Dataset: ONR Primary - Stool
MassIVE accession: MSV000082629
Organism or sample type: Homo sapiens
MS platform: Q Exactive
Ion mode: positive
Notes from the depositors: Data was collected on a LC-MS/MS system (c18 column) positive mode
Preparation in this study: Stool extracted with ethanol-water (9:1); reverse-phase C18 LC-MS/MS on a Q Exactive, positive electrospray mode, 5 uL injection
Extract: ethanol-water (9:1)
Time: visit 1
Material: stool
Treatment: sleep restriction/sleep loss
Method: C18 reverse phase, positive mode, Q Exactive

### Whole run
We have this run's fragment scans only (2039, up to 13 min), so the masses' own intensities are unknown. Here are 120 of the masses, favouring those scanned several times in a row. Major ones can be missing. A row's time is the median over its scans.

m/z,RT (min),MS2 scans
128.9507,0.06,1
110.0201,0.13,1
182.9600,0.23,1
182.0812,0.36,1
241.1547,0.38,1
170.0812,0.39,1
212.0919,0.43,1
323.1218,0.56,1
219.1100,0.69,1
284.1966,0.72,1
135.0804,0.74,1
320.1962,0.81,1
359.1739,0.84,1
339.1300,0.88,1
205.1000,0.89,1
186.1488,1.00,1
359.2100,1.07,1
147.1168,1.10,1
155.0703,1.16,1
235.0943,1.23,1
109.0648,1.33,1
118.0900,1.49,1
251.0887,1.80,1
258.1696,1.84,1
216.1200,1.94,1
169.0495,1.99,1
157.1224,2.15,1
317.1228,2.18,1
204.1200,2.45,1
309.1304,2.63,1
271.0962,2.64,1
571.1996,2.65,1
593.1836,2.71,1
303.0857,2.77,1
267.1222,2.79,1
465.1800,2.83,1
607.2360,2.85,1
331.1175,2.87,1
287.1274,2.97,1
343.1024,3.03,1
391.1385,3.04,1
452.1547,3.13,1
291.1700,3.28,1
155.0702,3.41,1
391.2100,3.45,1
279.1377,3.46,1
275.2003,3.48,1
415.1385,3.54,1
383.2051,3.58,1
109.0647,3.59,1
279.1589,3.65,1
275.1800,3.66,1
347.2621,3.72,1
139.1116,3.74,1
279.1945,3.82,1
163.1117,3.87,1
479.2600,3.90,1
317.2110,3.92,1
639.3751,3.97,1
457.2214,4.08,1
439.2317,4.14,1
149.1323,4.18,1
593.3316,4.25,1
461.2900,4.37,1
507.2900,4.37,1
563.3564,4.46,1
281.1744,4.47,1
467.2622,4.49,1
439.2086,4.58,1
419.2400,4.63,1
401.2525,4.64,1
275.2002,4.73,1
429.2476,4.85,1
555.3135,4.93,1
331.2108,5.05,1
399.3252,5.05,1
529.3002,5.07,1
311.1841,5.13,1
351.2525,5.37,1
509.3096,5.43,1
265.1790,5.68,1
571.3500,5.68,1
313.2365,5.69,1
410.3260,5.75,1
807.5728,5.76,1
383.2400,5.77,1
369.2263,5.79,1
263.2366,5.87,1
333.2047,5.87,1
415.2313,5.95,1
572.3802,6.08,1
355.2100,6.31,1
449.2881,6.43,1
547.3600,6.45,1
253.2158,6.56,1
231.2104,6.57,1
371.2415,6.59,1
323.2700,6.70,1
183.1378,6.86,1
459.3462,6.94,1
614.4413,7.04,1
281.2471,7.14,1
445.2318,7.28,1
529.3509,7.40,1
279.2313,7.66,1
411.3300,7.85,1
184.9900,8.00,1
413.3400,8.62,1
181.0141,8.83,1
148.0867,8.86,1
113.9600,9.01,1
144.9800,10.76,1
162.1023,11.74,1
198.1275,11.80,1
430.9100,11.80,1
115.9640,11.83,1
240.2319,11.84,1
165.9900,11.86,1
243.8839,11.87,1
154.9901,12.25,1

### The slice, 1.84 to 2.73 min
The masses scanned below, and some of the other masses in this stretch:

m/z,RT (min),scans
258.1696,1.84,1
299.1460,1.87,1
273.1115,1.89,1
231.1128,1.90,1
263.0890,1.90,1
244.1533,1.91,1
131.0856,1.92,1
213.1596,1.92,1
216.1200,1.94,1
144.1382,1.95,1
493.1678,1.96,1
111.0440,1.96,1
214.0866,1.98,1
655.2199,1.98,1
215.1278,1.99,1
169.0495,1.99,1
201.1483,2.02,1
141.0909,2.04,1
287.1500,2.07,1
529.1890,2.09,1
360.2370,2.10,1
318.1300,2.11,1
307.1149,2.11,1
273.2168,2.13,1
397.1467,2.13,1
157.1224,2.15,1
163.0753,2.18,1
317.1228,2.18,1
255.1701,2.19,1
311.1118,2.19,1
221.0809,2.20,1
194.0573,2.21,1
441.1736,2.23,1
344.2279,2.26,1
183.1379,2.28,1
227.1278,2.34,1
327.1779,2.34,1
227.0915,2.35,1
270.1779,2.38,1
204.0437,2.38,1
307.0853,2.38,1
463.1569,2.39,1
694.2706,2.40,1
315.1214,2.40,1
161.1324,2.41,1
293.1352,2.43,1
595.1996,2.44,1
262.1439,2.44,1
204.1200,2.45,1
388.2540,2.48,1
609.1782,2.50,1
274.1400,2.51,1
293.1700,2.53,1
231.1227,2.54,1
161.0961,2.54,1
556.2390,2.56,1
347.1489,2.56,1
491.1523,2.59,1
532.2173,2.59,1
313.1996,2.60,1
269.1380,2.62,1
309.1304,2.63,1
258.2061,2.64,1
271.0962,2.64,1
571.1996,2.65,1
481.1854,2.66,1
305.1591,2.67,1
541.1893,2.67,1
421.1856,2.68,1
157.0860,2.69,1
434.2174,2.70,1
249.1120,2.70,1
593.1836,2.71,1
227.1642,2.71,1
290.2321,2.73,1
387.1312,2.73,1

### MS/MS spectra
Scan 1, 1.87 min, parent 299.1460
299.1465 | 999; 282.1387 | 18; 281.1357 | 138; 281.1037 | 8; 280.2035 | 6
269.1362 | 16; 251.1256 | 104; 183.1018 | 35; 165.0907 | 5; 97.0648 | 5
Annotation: Fragment formulas: 281.1357 C13H22NaO5+, 251.1256 C12H20NaO4+, 183.1018 C10H15O3+. Ion C13H24NaO6+, likely [M+Na]+ of C13H24O6; structure open.

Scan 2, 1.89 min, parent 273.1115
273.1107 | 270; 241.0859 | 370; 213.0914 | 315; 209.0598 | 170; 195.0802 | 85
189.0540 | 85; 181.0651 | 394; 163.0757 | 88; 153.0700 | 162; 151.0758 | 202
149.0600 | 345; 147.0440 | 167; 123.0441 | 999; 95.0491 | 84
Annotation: Assigned ions: 181.0651 C13H9O+, 123.0441 C7H7O2+. Ion C16H17O4+, likely [M+H]+ of C16H16O4; structure open. Likely class: Stilbenes.

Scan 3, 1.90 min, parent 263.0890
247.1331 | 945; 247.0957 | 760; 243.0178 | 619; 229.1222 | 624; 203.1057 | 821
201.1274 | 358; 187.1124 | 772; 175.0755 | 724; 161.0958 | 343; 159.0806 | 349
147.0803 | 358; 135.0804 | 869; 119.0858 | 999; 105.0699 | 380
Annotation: Composition C12H16NaO5+; not identified further. Another ion of the same compound would help confirm this.

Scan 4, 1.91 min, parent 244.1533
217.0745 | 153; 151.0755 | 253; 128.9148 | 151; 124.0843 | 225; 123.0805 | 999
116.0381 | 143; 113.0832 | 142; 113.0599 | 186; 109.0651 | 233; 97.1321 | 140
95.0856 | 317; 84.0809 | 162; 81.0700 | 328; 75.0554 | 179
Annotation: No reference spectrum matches. Ranked ion formulas (unconfirmed): C12H22NO4+, score 0.25. By mass alone: 113.0599 C6H9O2+, 109.0651 C7H9O+, 95.0856 C7H11+, 84.0809 C5H10N+, 81.0700 C6H9+. Possible markers: 84.0809 (lysine or pipecolate immonium).

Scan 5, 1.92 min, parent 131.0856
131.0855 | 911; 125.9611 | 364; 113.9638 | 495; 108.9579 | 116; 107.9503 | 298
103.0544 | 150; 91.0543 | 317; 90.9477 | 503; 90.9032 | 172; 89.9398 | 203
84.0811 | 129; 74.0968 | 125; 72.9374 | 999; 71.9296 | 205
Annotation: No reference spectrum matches. Formula: undetermined. Precursor loses C2H4 to 103.0544. By mass alone: 103.0544 C8H7+, 91.0543 C7H7+. Possible markers: 91.0543 (benzyl or tropylium).

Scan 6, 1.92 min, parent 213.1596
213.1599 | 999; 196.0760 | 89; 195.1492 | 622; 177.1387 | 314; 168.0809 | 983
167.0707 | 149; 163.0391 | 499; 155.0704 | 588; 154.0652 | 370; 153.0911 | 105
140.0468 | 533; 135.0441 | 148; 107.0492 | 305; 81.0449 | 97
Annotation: Fragments: 195.1492 C11H19N2O+, 177.1387 C11H17N2+, 153.0911 C9H13O2+, 107.0492 C7H7O+, 81.0449 C4H5N2+. Ion C11H21N2O2+, likely [M+H]+ of C11H20N2O2; structure open. Some main peaks are unassigned, so the spectrum may be mixed.

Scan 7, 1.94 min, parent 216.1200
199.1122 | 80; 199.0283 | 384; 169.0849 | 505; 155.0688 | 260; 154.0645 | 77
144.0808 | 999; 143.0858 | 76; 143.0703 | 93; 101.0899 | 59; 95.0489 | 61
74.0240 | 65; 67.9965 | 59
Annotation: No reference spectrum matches. Formula: undetermined.

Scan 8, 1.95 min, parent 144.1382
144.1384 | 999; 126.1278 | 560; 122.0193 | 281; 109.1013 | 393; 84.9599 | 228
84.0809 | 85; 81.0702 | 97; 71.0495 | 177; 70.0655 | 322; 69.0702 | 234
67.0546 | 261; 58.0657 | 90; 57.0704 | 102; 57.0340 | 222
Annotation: Fragment formulas: 126.1278 C8H16N+, 109.1013 C8H13+. Ion C8H18NO+, likely [M+H]+ of C8H17NO; structure open.

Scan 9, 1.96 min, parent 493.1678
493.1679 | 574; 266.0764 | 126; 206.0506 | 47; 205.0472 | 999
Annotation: Ion C22H30NaO11+, likely [M+Na]+ of C22H30O11; structure open.
Ranked candidates for C22H30O11 [M+Na]+:
- 0.18 COc1cc(C(O)C(CO)Oc2c(OC)cc(C(O)C(O)CO)cc2OC)cc(OC)c1O (in silico)
- 0.82 something else

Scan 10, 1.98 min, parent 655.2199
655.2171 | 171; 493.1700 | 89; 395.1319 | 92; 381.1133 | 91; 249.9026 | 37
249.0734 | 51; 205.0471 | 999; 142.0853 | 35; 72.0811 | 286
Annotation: Fragments: 249.0734 C11H14NaO5+, 205.0471 C9H10NaO4+. Ion C28H40NaO16+, likely [M+Na]+ of C28H40O16; structure open.

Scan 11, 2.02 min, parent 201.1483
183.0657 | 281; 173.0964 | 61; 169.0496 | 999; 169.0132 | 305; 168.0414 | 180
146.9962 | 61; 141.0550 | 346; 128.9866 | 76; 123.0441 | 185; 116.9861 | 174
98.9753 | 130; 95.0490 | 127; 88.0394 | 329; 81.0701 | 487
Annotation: Fragments: 95.0490 C6H7O+, 81.0701 C6H9+. Ion formula probably C11H21O3+. Some main peaks are unassigned, so the spectrum may be mixed.

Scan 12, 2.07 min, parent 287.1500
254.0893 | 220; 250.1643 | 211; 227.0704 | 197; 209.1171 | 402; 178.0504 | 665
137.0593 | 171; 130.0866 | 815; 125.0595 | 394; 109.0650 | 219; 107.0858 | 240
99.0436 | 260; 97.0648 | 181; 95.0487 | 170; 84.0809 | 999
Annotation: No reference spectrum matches. Formula: undetermined. Precursor loses C6H12O6 to 107.0858. By mass alone: 130.0866 C6H12NO2+, 109.0650 C7H9O+, 107.0858 C8H11+, 97.0648 C6H9O+, 84.0809 C5H10N+. Possible markers: 84.0809 (lysine or pipecolate immonium).

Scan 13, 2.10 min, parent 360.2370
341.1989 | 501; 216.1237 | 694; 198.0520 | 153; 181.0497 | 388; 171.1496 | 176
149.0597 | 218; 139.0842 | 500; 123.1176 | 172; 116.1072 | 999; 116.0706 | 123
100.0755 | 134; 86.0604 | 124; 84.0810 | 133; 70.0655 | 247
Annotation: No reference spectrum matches. Formula: undetermined. By mass alone: 171.1496 C9H19N2O+, 123.1176 C9H15+, 116.1072 C6H14NO+, 84.0810 C5H10N+, 70.0655 C4H8N+. Possible markers: 70.0655 (proline immonium).

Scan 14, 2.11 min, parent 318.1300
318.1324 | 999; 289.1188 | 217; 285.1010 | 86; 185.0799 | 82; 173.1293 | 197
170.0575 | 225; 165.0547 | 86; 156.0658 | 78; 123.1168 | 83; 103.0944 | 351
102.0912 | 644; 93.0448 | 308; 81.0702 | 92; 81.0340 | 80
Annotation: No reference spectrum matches. Formula: undetermined. By mass alone: 123.1168 C9H15+, 102.0912 C5H12NO+, 93.0448 C5H5N2+, 81.0702 C6H9+, 81.0340 C5H5O+.

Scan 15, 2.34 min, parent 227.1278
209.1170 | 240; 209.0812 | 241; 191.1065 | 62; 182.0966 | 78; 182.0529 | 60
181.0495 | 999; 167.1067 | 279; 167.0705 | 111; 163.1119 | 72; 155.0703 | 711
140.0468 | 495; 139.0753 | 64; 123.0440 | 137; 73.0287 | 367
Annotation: Assigned ions: 209.1170 C12H17O3+, 167.1067 C10H15O2+, 155.0703 C8H11O3+, 73.0287 C3H5O2+. Ion C12H19O4+, likely [M+H]+ of C12H18O4; structure open.

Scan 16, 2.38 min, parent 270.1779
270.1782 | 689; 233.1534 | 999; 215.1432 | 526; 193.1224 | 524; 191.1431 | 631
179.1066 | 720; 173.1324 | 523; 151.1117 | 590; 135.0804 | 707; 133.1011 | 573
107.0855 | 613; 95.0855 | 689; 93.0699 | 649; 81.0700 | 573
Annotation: Ion C15H25O4+, likely [M+H]+ of C15H24O4; structure open. What was isolated is the M+1 isotope of that ion.

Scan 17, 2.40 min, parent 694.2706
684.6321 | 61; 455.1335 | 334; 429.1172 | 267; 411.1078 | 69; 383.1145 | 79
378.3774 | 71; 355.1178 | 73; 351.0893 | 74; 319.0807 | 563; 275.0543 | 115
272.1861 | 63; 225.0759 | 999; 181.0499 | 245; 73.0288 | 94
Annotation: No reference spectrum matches. Ranked ion formulas (unconfirmed): C33H44NO15+, score 0.56. Top candidate: [M+NH4]+ of C33H40O15. Under C33H44NO15+: peaks explained: 455.1335 C24H23O9+, 429.1172 C22H21O9+, 319.0807 C16H15O7+, 225.0759 C11H13O5+.

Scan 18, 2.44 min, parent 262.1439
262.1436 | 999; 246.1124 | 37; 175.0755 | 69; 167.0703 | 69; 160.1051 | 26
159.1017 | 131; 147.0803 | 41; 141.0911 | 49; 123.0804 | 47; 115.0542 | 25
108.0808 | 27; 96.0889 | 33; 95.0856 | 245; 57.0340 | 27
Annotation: Fragment formulas: 175.0755 C11H11O2+, 167.0703 C9H11O3+, 159.1017 C8H15O3+, 147.0803 C10H11O+, 141.0911 C8H13O2+, 95.0856 C7H11+. Ion C15H20NO3+, likely [M+H]+ of C15H19NO3; structure open.

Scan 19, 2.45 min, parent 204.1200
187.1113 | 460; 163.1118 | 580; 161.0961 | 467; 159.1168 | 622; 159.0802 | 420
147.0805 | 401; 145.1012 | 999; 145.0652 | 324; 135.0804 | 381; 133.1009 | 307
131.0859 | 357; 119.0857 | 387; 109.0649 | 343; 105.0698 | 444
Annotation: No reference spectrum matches. Formula: undetermined.

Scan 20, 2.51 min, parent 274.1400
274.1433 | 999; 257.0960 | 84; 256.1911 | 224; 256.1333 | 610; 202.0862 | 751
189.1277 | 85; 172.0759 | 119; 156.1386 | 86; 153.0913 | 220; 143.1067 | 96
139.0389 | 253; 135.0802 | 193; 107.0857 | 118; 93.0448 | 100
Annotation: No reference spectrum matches. Formula: undetermined. By mass alone: 156.1386 C9H18NO+, 143.1067 C8H15O2+, 139.0389 C7H7O3+, 107.0857 C8H11+, 93.0448 C5H5N2+.

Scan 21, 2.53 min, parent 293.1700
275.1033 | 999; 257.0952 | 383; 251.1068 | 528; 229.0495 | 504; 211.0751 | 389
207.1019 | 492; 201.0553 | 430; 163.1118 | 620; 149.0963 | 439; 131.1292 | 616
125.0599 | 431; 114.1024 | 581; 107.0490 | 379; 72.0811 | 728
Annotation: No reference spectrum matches. Formula: undetermined. By mass alone: 163.1118 C11H15O+, 131.1292 C5H15N4+, 114.1024 C5H12N3+, 107.0490 C7H7O+, 72.0811 C4H10N+.

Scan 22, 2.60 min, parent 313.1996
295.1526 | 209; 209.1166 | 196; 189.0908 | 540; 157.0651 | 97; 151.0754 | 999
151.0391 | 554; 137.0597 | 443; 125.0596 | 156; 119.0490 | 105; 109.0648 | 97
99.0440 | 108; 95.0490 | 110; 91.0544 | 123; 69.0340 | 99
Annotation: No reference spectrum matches. Formula: undetermined. By mass alone: 125.0596 C7H9O2+, 99.0440 C5H7O2+, 95.0490 C6H7O+, 91.0544 C7H7+, 69.0340 C4H5O+.

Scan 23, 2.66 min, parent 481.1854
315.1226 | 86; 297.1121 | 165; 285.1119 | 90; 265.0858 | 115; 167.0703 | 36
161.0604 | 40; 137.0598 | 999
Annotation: Fragment formulas: 297.1121 C18H17O4+, 285.1119 C17H17O4+, 265.0858 C17H13O3+, 137.0598 C8H9O2+. Ion formula probably C27H29O8+.

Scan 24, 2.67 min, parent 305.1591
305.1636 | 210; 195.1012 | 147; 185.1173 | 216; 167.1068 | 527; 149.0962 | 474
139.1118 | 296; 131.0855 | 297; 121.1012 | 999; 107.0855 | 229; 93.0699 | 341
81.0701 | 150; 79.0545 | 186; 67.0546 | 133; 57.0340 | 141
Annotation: Assigned product ions: 167.1068 C10H15O2+, 93.0699 C7H9+. Ion C14H25O7+, likely [M+H]+ of C14H24O7; structure open.

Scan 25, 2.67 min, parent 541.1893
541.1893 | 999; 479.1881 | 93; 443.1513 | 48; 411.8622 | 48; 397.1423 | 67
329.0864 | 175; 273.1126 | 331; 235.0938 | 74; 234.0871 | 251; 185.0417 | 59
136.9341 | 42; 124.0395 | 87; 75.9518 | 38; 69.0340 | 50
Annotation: Assigned product ions: 479.1881 C22H32NaO10+, 329.0864 C14H17O9+, 273.1126 C16H17O4+, 235.0938 C11H16NaO4+. Ion C23H34NaO13+, likely [M+Na]+ of C23H34O13; structure open. Likely class: Saccharolipids.
Ranked candidates for C23H34O13 [M+Na]+:
- 0.17 COc1cc(CCCO)cc(OC)c1OC1OC(COC(=O)CC(C)(O)CC(=O)O)C(O)C(O)C1O (in silico)
- 0.83 something else

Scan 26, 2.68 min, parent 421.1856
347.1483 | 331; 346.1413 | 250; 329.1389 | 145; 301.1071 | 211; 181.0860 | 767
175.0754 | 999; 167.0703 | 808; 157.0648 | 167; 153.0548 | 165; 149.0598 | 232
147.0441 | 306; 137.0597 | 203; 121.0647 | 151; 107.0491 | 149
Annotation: Ion C22H29O8+, likely [M+H]+ of C22H28O8; structure open.

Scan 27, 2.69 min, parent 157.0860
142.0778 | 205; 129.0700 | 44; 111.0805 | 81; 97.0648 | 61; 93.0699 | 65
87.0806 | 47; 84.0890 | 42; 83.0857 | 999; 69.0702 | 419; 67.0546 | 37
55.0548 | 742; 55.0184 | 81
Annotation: Fragment formulas: 83.0857 C6H11+, 55.0548 C4H7+. Composition C8H13O3+; not identified further.

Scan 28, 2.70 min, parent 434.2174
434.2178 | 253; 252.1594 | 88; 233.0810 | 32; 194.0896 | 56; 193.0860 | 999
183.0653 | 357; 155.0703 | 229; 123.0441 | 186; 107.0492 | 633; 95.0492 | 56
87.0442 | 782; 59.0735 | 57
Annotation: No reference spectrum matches. Ranked ion formulas (unconfirmed): C23H32NO7+, score 0.80. Under C23H32NO7+: fragment formulas: 193.0860 C11H13O3+, 87.0442 C4H7O2+.

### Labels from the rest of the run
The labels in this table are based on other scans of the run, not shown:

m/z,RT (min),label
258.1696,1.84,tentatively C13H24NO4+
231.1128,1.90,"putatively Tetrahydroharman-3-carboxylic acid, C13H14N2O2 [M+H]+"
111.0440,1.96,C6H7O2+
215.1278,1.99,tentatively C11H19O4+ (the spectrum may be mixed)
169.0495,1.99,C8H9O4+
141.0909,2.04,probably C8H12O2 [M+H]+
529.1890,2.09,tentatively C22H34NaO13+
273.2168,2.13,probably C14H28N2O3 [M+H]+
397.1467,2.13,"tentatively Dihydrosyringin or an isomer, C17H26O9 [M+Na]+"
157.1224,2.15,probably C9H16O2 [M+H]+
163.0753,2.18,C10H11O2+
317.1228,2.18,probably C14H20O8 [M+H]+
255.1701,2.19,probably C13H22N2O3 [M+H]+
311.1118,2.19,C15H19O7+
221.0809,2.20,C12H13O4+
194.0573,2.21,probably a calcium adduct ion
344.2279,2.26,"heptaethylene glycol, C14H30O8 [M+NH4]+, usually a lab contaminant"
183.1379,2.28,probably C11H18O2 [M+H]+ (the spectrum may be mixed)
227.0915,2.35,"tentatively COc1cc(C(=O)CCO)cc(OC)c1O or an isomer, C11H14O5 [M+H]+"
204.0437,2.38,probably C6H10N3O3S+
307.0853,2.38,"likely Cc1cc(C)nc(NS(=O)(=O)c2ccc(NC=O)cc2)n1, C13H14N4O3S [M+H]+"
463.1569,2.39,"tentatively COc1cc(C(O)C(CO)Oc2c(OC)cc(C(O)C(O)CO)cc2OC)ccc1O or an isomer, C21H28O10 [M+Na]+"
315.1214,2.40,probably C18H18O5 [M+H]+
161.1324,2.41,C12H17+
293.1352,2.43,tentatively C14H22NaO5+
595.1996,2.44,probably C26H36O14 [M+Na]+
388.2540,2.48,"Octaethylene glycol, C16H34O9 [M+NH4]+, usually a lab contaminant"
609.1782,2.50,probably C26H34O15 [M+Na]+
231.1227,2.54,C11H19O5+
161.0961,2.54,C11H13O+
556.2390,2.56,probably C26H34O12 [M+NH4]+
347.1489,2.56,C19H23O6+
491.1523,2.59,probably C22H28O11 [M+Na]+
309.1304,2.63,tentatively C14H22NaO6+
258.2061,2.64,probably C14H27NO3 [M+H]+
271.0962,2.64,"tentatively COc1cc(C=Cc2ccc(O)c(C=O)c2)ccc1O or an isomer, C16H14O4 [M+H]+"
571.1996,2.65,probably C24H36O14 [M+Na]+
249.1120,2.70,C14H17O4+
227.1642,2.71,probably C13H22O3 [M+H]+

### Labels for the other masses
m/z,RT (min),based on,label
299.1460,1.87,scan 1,probably C13H24O6 [M+Na]+
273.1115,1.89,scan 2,probably C16H16O4 [M+H]+
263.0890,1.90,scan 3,probably C12H16NaO5+
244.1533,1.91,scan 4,unknown
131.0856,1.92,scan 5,unknown
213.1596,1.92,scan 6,probably C11H20N2O2 [M+H]+ (the spectrum may be mixed)
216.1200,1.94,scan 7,unknown
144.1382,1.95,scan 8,probably C8H17NO [M+H]+
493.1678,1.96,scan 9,probably C22H30O11 [M+Na]+
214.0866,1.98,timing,probably [M+H-NH3]+ of the molecule that gives 231.1128 (putatively Tetrahydroharman-3-carboxylic acid)
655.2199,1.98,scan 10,probably C28H40O16 [M+Na]+
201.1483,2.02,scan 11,tentatively C11H21O3+ (the spectrum may be mixed)
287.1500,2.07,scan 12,unknown
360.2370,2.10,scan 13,unknown
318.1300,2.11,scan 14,unknown
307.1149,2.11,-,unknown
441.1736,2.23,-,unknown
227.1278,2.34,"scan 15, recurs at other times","probably C12H18O4 [M+H]+ (perhaps background, or a peak's tail)"
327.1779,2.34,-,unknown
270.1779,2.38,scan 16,perhaps an isotope peak of C15H25O4+
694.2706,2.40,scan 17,unknown
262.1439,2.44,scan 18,probably C15H19NO3 [M+H]+
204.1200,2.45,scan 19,unknown
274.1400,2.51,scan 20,unknown
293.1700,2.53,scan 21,unknown
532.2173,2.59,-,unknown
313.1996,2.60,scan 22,unknown
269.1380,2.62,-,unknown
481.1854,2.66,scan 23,tentatively C27H29O8+
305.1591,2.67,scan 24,probably C14H24O7 [M+H]+
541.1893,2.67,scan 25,probably C23H34O13 [M+Na]+
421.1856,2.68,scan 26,probably C22H28O8 [M+H]+
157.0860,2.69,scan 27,C8H13O3+
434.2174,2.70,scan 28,unknown
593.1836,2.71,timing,probably [M+2Na-H]+ of the molecule that gives 571.1996 (C24H36O14)
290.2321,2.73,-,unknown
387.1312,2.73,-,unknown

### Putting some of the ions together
- At 1.90 min, 2 masses probably come from one molecule, putatively Tetrahydroharman-3-carboxylic acid (C13H14N2O2): 231.1128 [M+H]+ and 214.0866 [M+H-NH3]+.
- At 2.65 min, 2 masses probably come from one molecule, C24H36O14: 571.1996 [M+Na]+ and 593.1836 [M+2Na-H]+.